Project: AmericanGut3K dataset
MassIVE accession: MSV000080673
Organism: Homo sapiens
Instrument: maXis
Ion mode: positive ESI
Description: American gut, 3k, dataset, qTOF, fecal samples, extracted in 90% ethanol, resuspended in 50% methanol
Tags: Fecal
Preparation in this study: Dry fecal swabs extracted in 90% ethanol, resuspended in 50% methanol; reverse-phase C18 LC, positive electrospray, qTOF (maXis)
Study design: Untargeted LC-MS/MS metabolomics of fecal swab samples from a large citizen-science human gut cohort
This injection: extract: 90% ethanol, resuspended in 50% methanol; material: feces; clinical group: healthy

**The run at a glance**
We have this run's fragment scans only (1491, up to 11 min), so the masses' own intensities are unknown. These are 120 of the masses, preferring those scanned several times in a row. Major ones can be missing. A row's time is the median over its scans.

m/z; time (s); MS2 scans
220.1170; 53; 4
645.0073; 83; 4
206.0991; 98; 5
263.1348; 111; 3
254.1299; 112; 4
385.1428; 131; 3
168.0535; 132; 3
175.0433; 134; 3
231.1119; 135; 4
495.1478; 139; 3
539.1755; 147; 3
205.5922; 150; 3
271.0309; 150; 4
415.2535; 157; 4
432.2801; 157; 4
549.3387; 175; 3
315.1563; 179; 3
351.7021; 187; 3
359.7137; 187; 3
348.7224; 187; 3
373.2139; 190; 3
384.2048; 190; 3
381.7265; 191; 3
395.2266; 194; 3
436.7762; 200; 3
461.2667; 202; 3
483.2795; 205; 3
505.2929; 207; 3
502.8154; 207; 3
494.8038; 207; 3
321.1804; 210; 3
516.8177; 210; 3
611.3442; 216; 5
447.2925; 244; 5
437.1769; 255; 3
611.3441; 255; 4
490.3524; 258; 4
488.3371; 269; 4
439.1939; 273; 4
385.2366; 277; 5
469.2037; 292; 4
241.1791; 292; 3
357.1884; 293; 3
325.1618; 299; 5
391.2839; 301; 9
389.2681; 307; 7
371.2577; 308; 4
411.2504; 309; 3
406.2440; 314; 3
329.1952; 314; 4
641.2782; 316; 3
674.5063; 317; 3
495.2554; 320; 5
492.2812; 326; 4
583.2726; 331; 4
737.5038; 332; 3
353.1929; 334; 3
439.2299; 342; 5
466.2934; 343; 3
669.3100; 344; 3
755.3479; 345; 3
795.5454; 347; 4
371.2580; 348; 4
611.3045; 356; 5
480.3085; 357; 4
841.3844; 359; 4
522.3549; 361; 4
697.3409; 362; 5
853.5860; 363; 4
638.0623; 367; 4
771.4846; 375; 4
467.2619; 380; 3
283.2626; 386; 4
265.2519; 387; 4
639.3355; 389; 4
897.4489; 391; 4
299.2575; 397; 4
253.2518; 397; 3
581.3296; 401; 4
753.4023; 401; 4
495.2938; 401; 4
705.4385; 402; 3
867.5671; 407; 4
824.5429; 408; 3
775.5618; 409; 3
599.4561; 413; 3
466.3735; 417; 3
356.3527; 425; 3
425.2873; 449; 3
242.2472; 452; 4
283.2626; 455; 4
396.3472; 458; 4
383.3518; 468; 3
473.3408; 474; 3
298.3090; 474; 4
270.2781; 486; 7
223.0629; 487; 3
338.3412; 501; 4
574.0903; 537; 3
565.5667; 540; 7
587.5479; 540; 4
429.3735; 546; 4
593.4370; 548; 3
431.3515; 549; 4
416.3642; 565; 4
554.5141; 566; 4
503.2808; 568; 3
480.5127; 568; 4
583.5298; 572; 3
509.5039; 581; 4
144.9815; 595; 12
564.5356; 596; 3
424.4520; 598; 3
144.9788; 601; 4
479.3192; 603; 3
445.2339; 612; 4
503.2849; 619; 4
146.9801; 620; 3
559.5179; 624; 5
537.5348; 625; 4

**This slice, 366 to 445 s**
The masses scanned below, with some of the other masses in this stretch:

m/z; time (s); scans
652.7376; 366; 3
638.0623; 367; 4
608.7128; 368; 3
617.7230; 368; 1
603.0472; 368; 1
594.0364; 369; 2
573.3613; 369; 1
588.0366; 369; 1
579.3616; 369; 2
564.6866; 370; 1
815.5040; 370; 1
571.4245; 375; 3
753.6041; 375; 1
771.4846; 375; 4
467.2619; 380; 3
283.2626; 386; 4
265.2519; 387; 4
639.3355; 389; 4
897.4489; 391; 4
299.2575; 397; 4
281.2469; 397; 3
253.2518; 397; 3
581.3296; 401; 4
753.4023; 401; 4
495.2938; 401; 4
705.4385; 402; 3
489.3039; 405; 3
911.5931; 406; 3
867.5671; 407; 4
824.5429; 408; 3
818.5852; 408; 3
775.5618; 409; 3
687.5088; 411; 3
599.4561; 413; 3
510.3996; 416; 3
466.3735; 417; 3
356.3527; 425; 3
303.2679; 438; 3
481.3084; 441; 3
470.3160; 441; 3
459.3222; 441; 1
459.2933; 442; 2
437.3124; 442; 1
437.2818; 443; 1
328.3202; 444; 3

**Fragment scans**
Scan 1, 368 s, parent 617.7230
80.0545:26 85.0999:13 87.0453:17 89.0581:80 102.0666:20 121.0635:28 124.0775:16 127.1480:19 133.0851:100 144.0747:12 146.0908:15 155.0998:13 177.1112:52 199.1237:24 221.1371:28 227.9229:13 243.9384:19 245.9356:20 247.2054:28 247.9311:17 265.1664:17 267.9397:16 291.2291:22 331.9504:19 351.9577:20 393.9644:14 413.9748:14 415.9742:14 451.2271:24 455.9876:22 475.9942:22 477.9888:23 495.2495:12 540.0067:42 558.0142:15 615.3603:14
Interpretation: By mass alone: 146.0908 C5H12N3O2+, 127.1480 C9H19+, 89.0581 C4H9O2+, 85.0999 C6H13+. No formula scored well. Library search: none.

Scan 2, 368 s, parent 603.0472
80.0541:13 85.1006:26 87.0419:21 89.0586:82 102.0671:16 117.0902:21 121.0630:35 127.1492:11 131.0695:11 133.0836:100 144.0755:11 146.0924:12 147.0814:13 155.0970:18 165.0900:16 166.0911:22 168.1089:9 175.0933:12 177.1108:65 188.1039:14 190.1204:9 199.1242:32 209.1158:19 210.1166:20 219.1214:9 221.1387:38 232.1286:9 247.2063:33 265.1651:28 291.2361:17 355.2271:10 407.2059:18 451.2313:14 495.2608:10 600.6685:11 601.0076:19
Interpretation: By mass alone: 144.0755 C5H10N3O2+, 89.0586 C4H9O2+, 85.1006 C6H13+. No formula scored well. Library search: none.

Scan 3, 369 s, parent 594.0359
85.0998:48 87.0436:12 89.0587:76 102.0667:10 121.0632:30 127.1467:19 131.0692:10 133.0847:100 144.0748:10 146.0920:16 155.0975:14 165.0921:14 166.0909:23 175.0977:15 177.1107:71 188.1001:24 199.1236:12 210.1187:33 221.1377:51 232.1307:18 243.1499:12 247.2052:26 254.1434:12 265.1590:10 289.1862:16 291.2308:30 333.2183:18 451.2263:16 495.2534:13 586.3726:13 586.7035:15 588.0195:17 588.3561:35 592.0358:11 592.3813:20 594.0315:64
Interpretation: By mass alone: 144.0748 C5H10N3O2+, 127.1467 C9H19+, 89.0587 C4H9O2+, 87.0436 C4H7O2+, 85.0998 C6H13+. No formula scored well. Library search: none.

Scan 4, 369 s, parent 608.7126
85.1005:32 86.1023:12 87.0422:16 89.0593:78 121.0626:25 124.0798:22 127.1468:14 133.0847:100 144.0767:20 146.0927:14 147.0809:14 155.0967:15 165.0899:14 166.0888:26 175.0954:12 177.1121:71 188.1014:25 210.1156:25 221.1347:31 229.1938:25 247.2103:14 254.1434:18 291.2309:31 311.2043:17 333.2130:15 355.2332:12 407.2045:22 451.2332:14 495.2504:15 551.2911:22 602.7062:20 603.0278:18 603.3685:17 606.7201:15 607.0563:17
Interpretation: By mass alone: 127.1468 C9H19+, 89.0593 C4H9O2+, 85.1005 C6H13+. No formula scored well. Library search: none.

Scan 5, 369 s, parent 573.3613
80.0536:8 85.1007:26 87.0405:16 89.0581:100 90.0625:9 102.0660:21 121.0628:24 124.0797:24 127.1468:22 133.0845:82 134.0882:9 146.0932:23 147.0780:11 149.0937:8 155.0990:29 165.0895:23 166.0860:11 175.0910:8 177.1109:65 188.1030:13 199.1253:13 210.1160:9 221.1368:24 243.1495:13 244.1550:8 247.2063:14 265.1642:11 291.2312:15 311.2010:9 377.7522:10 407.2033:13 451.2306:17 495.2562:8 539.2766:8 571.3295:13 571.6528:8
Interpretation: Ion C30H53O10+, likely [M+H]+ of C30H52O10; structure open. Confidence 0.84.
Peak formulas, by exact mass: 85.1007 = C6H13+ | 89.0581 = C4H9O2+ | 127.1468 = C9H19+ | 133.0845 = C6H13O3+ | 165.0895 = C10H13O2+ | 177.1109 = C8H17O4+ | 221.1368 = C10H21O5+ | 265.1642 = C12H25O6+ | 291.2312 = C19H31O2+

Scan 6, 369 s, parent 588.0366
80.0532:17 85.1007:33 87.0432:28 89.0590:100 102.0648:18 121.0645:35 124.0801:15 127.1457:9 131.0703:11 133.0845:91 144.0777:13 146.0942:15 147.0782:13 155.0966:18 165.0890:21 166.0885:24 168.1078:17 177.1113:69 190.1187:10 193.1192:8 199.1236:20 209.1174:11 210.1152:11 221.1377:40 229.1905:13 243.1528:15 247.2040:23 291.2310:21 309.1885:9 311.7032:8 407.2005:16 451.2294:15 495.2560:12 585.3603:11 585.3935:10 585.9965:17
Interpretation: By mass alone: 131.0703 C6H11O3+, 121.0645 C8H9O+, 102.0648 C3H8N3O+, 89.0590 C4H9O2+, 87.0432 C4H7O2+, 85.1007 C6H13+. Formula candidates: C15H20N5O16P2+ 0.09. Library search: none.

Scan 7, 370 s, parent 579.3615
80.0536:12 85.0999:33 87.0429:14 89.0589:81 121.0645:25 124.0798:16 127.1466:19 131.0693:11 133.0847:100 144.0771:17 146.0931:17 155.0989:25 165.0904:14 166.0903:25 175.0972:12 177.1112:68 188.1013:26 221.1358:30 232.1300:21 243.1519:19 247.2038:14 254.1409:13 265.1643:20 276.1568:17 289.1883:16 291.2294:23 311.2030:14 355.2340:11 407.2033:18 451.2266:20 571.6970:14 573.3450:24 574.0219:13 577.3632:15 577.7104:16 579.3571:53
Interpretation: By mass alone: 127.1466 C9H19+, 121.0645 C8H9O+, 89.0589 C4H9O2+, 87.0429 C4H7O2+, 85.0999 C6H13+. No formula scored well. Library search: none.

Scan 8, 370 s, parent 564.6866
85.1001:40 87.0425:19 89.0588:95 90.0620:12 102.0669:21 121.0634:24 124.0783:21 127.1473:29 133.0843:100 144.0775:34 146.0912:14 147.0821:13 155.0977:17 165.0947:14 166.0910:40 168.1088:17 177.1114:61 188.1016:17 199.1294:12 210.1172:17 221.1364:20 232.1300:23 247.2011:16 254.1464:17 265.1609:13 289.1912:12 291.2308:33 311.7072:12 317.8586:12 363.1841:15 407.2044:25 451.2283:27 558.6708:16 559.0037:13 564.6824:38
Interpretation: By mass alone: 127.1473 C9H19+, 89.0588 C4H9O2+, 87.0425 C4H7O2+, 85.1001 C6H13+. No formula scored well. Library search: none.

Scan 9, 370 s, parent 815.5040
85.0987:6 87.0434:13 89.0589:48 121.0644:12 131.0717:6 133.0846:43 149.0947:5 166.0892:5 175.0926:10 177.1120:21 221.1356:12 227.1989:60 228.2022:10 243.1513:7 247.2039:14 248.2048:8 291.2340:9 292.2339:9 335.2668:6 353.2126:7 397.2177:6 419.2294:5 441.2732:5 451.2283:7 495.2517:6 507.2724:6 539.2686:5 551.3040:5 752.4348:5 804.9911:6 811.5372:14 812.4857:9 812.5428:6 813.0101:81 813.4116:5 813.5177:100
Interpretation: By mass alone: 89.0589 C4H9O2+, 87.0434 C4H7O2+. No formula scored well. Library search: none.

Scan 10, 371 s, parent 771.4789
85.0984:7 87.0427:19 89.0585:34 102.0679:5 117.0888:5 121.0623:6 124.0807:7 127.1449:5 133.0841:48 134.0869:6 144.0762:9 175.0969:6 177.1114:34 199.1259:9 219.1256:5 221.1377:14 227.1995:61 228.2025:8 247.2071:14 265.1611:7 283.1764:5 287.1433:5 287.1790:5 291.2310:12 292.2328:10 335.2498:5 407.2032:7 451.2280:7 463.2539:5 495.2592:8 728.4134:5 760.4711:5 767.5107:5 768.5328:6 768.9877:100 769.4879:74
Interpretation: By mass alone: 89.0585 C4H9O2+, 87.0427 C4H7O2+. No formula scored well. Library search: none.

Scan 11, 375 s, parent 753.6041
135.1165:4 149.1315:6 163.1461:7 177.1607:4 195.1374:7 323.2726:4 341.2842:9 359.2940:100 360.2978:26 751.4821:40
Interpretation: The ion is C48H81O6+. Confidence 1.00. Class: Steroids and steroid derivatives.
Peak formulas, by exact mass: 135.1165 = C10H15+ | 149.1315 = C11H17+ | 163.1461 = C12H19+ | 195.1374 = C12H19O2+ | 323.2726 = C24H35+ | 359.2940 = C24H39O2+

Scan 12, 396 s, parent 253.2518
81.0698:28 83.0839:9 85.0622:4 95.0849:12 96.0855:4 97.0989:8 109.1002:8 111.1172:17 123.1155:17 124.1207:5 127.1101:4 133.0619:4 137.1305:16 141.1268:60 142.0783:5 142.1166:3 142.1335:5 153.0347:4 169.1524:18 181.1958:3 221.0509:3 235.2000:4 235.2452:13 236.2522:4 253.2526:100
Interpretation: The ion is C17H33O+. Confidence 1.00.
Peak formulas, by exact mass: 81.0698 = C6H9+ (loss of C11H24O) | 83.0839 = C6H11+ (loss of C11H22O) | 95.0849 = C7H11+ (loss of C10H22O) | 109.1002 = C8H13+ (loss of C9H20O) | 111.1172 = C8H15+ (loss of C9H18O) | 123.1155 = C9H15+ (loss of C8H18O) | 127.1101 = C8H15O+ (loss of C9H18) | 137.1305 = C10H17+ (loss of C7H16O) | 141.1268 = C9H17O+ (loss of C8H16) | 253.2526 = precursor

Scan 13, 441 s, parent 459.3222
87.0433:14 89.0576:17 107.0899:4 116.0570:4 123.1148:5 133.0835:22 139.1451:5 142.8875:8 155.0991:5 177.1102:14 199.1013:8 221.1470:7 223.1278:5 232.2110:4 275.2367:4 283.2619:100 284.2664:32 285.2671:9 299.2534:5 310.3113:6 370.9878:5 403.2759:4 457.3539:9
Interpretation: Best ion formula, uncertain: C27H43N2O4+. A better scan would help confirm this. Confidence 0.68.
Peak formulas, by exact mass: 87.0433 = C4H7O2+ | 221.1470 = C9H21N2O4+ | 275.2367 = C19H31O+ (loss of C8H12N2O3) | 283.2619 = C18H35O2+ (loss of C9H8N2O2)

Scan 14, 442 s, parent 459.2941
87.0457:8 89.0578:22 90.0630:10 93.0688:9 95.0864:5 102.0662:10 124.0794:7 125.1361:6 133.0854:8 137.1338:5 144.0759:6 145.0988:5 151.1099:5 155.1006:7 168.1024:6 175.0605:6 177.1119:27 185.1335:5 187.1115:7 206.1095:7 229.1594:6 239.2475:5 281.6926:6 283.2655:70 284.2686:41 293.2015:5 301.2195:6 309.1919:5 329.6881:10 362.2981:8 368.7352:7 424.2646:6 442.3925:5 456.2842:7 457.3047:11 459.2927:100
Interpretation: Best ion formula, uncertain: C24H43O8+. A better scan would help confirm this.

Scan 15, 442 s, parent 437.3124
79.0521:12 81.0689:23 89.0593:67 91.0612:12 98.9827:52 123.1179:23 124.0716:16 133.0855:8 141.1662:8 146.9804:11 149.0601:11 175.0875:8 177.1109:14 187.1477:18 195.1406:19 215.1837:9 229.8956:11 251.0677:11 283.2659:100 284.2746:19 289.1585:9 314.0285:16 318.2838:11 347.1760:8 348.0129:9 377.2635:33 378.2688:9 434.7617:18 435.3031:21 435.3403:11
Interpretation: By mass alone: 133.0855 C6H13O3+, 89.0593 C4H9O2+, 81.0689 C6H9+. No formula scored well. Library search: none.

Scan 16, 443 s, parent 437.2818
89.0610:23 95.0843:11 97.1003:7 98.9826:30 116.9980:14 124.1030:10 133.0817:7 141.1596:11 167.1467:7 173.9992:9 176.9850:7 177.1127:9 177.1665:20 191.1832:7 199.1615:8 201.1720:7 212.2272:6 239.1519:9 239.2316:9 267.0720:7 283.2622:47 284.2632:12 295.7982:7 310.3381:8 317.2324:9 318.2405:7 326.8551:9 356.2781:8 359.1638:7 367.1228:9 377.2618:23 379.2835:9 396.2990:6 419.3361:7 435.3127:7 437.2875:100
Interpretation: By mass alone: 97.1003 C7H13+, 95.0843 C7H11+. No formula scored well. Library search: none.

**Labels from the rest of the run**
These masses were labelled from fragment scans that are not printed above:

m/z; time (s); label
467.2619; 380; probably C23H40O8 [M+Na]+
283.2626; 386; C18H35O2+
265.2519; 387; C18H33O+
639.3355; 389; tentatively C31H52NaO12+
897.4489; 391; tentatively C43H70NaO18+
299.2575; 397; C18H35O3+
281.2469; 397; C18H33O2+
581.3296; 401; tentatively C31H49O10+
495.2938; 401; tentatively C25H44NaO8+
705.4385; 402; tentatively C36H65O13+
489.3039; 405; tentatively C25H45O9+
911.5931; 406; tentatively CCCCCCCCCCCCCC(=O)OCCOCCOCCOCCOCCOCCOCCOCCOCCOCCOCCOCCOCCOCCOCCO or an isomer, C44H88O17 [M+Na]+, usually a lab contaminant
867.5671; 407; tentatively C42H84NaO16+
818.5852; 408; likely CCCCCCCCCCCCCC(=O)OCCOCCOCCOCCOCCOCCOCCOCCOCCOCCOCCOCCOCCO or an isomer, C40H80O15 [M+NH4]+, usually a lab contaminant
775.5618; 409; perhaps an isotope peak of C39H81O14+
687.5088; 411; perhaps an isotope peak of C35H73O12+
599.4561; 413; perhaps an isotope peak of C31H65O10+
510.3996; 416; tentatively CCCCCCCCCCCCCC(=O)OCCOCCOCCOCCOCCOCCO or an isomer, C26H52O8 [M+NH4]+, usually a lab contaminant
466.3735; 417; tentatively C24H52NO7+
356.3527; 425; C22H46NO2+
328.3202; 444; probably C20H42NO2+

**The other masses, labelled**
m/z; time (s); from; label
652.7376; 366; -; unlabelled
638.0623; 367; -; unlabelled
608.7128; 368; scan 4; unlabelled
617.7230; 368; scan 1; unlabelled
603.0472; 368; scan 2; unlabelled
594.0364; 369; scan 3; unlabelled
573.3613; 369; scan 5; probably C30H52O10 [M+H]+
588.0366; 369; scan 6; unlabelled
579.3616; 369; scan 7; unlabelled
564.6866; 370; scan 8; unlabelled
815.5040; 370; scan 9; unlabelled
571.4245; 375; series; probably an ethoxylated polymer, in a series 44.026 Da apart in neutral mass
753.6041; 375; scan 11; C48H81O6+
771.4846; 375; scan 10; unlabelled
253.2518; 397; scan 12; C17H33O+
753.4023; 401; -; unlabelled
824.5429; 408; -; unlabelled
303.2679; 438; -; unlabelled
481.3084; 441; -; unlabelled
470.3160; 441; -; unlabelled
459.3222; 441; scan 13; tentatively C27H43N2O4+
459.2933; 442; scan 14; tentatively C24H43O8+
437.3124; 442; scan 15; unlabelled
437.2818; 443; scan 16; unlabelled